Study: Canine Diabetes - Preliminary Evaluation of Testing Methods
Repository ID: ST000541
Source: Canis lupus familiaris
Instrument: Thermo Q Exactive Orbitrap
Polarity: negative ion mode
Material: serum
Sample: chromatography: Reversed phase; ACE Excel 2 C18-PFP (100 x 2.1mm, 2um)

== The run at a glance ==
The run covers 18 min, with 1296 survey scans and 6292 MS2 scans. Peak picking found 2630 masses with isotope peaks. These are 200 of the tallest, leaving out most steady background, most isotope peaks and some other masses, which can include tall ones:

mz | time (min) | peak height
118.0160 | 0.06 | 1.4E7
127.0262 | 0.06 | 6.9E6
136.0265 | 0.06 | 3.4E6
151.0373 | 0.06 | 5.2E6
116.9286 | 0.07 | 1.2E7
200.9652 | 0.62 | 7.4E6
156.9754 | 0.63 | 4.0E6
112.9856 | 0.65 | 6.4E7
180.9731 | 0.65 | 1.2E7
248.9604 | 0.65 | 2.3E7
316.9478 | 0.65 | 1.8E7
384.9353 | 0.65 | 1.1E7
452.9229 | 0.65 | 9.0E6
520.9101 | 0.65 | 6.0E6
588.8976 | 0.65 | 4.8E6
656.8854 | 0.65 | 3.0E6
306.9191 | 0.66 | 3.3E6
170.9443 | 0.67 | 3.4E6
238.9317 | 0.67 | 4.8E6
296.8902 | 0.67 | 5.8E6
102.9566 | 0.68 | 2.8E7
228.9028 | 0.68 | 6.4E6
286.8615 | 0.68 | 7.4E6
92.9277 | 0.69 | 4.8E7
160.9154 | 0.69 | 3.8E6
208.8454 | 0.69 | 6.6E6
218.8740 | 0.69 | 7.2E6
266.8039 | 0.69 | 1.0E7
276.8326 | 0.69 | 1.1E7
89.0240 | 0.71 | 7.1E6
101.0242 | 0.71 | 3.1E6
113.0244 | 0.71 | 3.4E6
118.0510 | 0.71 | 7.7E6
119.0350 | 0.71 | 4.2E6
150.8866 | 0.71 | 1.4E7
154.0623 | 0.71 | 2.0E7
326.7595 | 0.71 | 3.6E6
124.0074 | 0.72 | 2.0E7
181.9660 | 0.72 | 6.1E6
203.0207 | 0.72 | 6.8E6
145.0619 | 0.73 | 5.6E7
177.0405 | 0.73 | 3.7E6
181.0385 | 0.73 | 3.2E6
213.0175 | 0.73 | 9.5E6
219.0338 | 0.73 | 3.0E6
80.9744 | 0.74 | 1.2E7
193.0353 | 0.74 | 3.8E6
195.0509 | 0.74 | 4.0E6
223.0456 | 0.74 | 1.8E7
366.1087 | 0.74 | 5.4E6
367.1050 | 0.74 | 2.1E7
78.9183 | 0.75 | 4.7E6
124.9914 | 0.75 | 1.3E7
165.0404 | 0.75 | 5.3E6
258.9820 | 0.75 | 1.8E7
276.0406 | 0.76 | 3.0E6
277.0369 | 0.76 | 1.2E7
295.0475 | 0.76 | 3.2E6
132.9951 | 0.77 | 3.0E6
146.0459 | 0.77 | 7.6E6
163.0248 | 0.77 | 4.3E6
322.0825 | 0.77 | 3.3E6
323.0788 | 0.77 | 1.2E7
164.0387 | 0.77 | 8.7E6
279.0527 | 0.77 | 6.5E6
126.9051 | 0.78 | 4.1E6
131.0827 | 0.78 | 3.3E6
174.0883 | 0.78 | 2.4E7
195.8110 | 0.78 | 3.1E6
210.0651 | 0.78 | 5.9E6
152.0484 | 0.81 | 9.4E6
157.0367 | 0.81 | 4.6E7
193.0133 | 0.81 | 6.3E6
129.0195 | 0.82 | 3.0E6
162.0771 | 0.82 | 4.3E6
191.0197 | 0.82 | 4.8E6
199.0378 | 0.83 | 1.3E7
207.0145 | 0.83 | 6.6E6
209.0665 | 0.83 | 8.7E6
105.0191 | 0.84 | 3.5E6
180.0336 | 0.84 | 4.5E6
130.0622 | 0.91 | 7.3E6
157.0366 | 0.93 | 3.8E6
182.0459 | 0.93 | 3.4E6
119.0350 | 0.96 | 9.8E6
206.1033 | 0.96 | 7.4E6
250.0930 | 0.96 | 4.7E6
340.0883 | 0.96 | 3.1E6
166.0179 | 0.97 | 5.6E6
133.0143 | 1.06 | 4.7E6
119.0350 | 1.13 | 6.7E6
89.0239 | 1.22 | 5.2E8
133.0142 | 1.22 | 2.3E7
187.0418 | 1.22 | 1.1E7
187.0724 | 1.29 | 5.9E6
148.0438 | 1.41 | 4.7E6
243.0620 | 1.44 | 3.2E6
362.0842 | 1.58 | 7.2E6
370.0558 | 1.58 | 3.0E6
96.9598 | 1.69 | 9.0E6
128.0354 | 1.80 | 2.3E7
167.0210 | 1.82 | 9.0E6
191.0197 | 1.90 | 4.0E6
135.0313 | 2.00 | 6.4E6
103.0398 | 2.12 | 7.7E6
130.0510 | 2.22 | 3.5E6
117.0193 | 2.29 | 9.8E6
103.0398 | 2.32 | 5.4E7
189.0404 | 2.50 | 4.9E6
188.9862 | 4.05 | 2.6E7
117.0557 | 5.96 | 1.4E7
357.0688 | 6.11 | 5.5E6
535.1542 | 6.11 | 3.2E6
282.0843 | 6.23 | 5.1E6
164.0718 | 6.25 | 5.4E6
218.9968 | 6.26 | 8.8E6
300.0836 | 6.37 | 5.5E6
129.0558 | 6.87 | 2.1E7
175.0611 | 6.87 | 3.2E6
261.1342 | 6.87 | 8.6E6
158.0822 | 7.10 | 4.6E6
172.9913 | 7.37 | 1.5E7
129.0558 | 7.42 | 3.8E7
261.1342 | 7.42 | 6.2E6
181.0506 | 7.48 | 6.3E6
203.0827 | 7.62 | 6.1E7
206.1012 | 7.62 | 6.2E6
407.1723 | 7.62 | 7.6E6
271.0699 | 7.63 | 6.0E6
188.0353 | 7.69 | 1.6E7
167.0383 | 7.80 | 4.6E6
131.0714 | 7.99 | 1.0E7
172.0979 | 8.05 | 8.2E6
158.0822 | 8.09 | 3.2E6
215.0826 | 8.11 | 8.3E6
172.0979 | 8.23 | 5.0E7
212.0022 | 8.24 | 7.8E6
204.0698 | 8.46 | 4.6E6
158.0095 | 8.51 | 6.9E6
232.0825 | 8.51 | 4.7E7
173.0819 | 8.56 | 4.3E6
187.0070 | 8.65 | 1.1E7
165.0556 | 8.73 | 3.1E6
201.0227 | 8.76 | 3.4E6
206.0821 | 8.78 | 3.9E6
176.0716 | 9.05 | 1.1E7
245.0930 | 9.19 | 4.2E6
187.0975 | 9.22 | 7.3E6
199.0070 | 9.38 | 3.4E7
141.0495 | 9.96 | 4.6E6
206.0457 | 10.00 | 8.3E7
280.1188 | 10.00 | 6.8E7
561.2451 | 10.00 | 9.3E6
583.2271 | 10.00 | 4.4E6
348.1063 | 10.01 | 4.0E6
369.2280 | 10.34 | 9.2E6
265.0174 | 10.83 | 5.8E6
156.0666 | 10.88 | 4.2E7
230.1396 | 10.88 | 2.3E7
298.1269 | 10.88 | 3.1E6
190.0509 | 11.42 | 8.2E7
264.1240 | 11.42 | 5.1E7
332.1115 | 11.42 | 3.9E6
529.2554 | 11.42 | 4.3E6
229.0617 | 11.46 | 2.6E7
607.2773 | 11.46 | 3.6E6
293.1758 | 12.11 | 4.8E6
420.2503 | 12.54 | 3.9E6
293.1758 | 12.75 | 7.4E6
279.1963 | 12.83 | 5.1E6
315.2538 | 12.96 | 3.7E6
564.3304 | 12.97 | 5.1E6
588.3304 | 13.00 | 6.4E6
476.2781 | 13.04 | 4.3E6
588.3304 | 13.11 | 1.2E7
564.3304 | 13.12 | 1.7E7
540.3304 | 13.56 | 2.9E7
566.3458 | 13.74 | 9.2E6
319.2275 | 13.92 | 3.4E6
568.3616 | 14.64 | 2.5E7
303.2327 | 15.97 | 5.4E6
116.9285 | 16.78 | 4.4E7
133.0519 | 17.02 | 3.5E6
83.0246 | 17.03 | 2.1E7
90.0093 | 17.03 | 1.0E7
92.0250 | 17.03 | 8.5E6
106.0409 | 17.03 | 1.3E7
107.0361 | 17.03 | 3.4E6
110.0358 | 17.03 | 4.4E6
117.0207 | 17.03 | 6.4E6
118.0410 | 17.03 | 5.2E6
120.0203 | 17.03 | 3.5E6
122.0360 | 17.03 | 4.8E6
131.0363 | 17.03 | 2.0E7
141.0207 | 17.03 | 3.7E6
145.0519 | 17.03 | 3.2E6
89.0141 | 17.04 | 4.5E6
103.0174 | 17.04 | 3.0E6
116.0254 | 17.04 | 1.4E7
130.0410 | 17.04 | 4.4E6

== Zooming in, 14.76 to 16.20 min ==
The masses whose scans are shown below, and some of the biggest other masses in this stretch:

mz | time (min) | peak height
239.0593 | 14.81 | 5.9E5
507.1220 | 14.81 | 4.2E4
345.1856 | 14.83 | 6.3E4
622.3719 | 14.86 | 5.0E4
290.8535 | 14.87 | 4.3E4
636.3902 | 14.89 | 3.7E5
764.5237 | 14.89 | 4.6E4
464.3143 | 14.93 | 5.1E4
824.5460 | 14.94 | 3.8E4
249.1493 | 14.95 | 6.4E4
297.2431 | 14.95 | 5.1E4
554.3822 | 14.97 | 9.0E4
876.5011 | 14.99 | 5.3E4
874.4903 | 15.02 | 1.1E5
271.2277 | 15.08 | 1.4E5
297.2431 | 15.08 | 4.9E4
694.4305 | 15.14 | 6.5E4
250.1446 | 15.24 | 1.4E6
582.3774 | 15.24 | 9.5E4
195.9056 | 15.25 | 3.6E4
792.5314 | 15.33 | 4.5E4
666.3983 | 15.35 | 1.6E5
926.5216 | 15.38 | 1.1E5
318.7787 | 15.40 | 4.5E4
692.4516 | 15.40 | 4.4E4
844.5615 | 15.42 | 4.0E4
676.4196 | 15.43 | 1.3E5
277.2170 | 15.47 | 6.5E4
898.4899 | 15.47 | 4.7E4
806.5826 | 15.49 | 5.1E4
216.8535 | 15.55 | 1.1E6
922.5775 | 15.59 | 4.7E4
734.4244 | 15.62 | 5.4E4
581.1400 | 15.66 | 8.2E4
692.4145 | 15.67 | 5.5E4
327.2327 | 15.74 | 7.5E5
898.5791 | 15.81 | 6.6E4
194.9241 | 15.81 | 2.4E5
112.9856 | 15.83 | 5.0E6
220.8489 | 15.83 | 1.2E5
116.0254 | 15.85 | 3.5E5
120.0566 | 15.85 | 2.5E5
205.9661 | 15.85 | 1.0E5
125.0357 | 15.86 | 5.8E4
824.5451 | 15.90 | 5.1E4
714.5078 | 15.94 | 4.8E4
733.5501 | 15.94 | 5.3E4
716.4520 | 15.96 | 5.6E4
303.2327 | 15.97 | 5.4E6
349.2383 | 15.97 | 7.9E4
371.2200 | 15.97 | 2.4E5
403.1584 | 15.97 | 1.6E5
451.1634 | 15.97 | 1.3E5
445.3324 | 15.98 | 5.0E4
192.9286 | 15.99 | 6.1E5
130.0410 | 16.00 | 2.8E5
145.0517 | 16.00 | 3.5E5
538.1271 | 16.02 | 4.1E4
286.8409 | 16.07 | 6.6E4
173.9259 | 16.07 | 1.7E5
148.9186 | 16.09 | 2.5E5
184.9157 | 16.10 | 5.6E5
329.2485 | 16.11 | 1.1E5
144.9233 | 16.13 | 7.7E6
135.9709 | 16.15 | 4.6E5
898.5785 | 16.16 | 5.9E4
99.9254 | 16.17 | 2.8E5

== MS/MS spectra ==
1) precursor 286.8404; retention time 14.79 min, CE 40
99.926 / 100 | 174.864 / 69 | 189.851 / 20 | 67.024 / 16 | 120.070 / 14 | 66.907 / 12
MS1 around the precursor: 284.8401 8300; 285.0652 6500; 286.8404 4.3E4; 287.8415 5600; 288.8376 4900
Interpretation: Likely inorganic or metal-containing ion. Confidence 0.80.

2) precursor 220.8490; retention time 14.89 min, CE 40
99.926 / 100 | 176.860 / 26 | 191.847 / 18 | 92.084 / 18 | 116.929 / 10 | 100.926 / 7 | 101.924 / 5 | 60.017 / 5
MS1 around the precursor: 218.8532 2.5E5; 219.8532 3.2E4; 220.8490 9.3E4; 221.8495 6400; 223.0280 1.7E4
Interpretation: Likely inorganic or metal-containing ion. Confidence 0.80.

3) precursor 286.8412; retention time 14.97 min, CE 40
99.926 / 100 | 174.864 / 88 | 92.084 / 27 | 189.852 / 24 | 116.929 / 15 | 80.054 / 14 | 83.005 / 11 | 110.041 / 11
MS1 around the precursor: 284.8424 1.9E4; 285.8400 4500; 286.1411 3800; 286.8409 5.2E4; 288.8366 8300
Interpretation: Likely inorganic or metal-containing ion. Confidence 0.80.

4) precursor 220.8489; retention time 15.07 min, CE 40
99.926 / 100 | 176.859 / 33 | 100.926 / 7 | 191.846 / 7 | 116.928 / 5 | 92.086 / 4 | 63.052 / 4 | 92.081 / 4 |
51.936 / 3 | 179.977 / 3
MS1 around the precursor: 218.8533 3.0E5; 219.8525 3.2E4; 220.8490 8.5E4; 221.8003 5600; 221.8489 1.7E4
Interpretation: Likely inorganic or metal-containing ion. Confidence 0.80.

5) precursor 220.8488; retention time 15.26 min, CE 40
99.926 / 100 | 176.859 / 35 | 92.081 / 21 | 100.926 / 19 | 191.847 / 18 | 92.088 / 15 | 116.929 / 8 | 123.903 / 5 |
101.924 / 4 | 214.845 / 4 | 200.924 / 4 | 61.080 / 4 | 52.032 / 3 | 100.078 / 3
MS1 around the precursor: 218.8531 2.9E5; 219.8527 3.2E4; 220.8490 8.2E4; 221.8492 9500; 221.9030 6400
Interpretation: Likely inorganic or metal-containing ion. Confidence 0.80.

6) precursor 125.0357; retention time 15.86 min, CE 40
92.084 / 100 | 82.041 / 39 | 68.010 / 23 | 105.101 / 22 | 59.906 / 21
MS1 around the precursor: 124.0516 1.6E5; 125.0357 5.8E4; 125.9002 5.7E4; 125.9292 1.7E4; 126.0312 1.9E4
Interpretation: Ion formula probably C5H5N2O2-. Much of the strong signal is not assigned to this ion.

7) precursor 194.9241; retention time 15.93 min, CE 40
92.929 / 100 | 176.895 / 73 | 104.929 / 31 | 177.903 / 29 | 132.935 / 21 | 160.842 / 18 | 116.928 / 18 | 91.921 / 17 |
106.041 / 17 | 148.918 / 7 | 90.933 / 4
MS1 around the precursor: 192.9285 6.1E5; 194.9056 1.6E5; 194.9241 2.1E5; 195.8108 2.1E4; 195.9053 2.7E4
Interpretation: Likely inorganic or metal-containing ion. Confidence 0.80.

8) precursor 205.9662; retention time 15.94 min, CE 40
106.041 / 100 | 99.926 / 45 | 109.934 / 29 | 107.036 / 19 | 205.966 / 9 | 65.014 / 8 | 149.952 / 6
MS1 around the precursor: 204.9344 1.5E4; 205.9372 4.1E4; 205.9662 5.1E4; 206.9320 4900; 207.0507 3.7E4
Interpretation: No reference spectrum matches. No confident formula.

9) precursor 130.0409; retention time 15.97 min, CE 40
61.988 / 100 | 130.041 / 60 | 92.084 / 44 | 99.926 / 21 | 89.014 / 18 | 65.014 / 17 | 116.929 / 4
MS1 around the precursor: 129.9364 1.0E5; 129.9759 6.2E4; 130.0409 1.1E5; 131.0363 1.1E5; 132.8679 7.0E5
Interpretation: Ion formula probably C7H4N3-. Much of the strong signal is not assigned to this ion. The spectrum may be mixed.

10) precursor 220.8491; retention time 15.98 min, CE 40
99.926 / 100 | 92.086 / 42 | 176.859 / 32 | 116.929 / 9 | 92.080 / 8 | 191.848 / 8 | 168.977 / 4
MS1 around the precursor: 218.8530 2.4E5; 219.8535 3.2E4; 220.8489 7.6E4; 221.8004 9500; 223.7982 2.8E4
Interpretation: Likely inorganic or metal-containing ion. Confidence 0.80.

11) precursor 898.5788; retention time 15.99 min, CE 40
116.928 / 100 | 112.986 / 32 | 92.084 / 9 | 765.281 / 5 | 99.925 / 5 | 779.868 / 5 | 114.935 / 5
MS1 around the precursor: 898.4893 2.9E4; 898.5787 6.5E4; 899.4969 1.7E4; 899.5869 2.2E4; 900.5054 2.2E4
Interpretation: Ion formula probably C46H86NNaO12P-. Another ion of the same compound would help confirm this. Much of the strong signal is not assigned to this ion.

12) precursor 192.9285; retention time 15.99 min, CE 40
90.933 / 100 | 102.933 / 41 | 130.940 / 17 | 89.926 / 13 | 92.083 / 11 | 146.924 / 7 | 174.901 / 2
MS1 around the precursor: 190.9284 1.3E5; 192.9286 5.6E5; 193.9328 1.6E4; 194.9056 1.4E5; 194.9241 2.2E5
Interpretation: Likely inorganic or metal-containing ion. Confidence 0.80.

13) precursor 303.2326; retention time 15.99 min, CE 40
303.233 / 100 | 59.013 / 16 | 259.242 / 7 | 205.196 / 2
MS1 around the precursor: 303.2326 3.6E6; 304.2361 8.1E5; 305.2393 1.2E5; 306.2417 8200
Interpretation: Likely formula C20H32O2 ([M-H]-, ion C20H31O2-). Confidence 0.83.
Peaks: 59.013 = C2H3O2- | 205.196 = C15H25- loss of C5H6O2 | 303.233 = C20H31O2- precursor

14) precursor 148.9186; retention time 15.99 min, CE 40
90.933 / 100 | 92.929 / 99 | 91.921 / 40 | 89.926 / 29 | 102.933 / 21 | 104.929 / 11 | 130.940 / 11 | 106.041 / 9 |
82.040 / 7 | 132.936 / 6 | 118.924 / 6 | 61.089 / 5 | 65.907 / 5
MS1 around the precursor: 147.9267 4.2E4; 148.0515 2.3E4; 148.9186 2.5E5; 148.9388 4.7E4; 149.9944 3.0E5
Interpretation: Likely inorganic or metal-containing ion. Confidence 0.80.

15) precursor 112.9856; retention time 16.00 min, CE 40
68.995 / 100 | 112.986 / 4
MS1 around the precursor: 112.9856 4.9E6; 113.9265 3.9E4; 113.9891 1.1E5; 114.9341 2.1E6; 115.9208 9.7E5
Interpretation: Likely Trifluoroacetic acid, O=C(O)C(F)(F)F (C2HF3O2, [M-H]-). A better scan would help confirm this. Confidence 0.77.
Peaks: 68.995 = CF3- loss of CO2 | 112.986 = C2F3O2- precursor
Structure candidates for C2HF3O2 [M-H]-, most likely first: Trifluoroacetic acid, O=C(O)C(F)(F)F 0.77 | other 0.23

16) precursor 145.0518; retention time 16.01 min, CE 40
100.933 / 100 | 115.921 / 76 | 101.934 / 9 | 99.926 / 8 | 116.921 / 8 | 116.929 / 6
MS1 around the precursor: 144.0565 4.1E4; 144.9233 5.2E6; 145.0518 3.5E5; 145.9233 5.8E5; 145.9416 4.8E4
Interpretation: Likely inorganic or metal-containing ion. Confidence 0.80. The spectrum may be mixed.

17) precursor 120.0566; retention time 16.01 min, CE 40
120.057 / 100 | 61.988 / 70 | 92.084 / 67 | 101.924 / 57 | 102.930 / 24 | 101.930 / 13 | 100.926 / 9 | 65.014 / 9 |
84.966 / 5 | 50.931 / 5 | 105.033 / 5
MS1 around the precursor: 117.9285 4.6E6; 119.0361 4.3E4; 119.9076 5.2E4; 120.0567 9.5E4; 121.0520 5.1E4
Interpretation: Likely inorganic or metal-containing ion. Confidence 0.80. The spectrum may be mixed.

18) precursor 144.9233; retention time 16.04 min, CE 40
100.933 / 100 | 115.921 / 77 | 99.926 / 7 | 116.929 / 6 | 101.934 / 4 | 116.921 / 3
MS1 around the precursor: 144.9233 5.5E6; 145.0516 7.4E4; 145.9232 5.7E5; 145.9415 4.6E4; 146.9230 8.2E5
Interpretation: Likely inorganic or metal-containing ion. Confidence 0.80.

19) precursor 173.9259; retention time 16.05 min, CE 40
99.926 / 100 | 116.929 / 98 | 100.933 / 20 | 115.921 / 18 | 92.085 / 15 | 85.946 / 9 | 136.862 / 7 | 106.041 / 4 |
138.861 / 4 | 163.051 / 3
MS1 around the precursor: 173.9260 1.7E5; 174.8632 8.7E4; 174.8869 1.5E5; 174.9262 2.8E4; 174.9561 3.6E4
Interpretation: Likely inorganic or metal-containing ion. Confidence 0.80.

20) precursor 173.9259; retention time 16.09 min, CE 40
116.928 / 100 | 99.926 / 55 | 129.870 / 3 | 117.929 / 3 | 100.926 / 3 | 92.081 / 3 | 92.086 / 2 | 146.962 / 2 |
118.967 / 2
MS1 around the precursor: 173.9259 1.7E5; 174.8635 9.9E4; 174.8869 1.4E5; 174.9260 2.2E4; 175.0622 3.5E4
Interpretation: Likely inorganic or metal-containing ion. Confidence 0.80.

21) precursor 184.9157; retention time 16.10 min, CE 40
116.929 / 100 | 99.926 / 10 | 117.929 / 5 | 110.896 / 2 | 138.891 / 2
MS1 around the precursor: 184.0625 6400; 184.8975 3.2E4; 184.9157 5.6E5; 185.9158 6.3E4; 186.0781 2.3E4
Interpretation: Likely inorganic or metal-containing ion. Confidence 0.80.

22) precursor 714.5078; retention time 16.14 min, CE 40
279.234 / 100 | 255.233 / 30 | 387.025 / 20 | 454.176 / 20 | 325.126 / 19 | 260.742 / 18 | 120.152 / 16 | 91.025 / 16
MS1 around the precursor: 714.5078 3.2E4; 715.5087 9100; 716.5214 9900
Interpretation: Likely the lipid PE 34:2 (C39H74NO8P, [M-H]-). Confidence 0.82.
Peaks: 255.233 = C16H31O2- | 279.234 = C18H31O2-

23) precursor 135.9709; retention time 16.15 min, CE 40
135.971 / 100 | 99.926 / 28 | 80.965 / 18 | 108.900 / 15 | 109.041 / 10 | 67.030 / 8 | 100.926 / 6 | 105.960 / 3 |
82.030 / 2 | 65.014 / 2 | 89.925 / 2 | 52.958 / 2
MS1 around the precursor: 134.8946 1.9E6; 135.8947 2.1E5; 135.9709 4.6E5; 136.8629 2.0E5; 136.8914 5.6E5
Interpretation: Likely formula C2H3NO4S ([M-H]-, ion C2H2NO4S-).

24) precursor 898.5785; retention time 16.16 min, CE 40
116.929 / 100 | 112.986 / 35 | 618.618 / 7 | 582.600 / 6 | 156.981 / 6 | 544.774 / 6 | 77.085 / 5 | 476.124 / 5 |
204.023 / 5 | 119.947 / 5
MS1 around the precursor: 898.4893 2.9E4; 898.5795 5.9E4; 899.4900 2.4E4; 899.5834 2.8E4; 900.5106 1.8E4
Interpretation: Ion formula probably C46H86NNaO12P-. Another ion of the same compound would help confirm this. Much of the strong signal is not assigned to this ion.

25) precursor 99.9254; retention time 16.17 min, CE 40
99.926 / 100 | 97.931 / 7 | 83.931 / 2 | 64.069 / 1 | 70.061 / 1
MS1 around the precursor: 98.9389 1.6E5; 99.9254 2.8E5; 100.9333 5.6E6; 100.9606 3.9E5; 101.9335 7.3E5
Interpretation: Likely inorganic or metal-containing ion. Confidence 0.65.

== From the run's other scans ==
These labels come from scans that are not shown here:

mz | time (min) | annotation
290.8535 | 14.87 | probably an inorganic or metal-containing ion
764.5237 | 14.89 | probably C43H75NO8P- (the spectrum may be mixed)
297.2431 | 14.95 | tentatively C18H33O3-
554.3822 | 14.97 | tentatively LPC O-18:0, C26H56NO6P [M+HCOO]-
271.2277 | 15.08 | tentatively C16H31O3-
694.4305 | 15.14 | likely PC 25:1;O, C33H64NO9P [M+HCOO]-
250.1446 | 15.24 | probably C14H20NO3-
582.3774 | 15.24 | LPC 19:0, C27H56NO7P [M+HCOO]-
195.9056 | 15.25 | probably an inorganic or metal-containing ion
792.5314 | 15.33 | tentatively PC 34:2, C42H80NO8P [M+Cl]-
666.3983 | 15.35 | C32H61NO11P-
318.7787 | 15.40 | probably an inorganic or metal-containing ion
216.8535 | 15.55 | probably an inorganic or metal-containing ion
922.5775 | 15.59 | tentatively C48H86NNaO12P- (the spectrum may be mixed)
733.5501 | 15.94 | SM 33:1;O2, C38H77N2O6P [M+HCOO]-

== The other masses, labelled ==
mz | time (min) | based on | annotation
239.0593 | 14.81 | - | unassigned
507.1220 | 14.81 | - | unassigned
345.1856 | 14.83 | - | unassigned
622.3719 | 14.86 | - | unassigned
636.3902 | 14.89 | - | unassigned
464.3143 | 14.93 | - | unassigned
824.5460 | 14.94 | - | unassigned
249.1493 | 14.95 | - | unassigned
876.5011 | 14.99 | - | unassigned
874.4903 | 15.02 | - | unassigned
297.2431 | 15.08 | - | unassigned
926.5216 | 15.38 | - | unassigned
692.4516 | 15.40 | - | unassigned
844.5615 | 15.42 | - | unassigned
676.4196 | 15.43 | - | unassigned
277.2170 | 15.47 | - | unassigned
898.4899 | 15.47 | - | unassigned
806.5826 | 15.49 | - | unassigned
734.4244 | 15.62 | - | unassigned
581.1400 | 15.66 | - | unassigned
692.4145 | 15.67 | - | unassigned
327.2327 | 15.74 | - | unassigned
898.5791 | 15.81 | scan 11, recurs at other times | tentatively C46H86NNaO12P- (the spectrum may be mixed) (perhaps background, or a peak's tail)
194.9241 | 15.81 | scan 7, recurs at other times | probably an inorganic or metal-containing ion (perhaps background, or a peak's tail)
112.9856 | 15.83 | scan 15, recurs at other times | likely Trifluoroacetic acid, C2HF3O2 [M-H]-, usually a lab contaminant (perhaps background, or a peak's tail)
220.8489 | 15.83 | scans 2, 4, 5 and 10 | probably an inorganic or metal-containing ion
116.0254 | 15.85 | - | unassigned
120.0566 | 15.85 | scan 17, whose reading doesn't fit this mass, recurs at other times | unassigned (perhaps background, or a peak's tail)
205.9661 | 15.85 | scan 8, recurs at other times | unassigned (perhaps background, or a peak's tail)
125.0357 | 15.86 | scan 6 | tentatively C5H5N2O2- (the spectrum may be mixed)
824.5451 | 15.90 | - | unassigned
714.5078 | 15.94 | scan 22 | likely PE 34:2, C39H74NO8P [M-H]-
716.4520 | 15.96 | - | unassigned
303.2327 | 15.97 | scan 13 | probably C20H32O2 [M-H]-
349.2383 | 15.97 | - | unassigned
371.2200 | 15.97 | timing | probably [M-H+HCOONa]- of the molecule that gives 303.2327 (C20H32O2)
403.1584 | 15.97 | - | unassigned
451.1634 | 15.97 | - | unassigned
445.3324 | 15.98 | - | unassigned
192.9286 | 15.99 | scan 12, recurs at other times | probably an inorganic or metal-containing ion (perhaps background, or a peak's tail)
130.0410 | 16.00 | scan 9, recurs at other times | tentatively C7H4N3- (the spectrum may be mixed) (perhaps background, or a peak's tail)
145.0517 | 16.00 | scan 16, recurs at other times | probably an inorganic or metal-containing ion (perhaps background, or a peak's tail)
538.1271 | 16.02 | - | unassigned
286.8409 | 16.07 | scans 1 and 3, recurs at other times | probably an inorganic or metal-containing ion (perhaps background, or a peak's tail)
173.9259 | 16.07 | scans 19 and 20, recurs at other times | probably an inorganic or metal-containing ion (perhaps background, or a peak's tail)
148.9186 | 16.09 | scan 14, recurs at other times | probably an inorganic or metal-containing ion (perhaps background, or a peak's tail)
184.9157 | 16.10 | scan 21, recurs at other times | probably an inorganic or metal-containing ion (perhaps background, or a peak's tail)
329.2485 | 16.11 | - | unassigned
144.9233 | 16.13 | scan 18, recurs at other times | probably an inorganic or metal-containing ion (perhaps background, or a peak's tail)
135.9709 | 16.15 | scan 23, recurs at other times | probably C2H3NO4S [M-H]- (perhaps background, or a peak's tail)
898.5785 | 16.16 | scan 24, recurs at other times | tentatively C46H86NNaO12P- (the spectrum may be mixed) (perhaps background, or a peak's tail)
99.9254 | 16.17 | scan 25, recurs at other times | probably an inorganic or metal-containing ion (perhaps background, or a peak's tail)

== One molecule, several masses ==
- At 15.97 min, 2 masses probably come from one molecule, C20H32O2: 303.2327 [M-H]- and 371.2200 [M-H+HCOONa]-.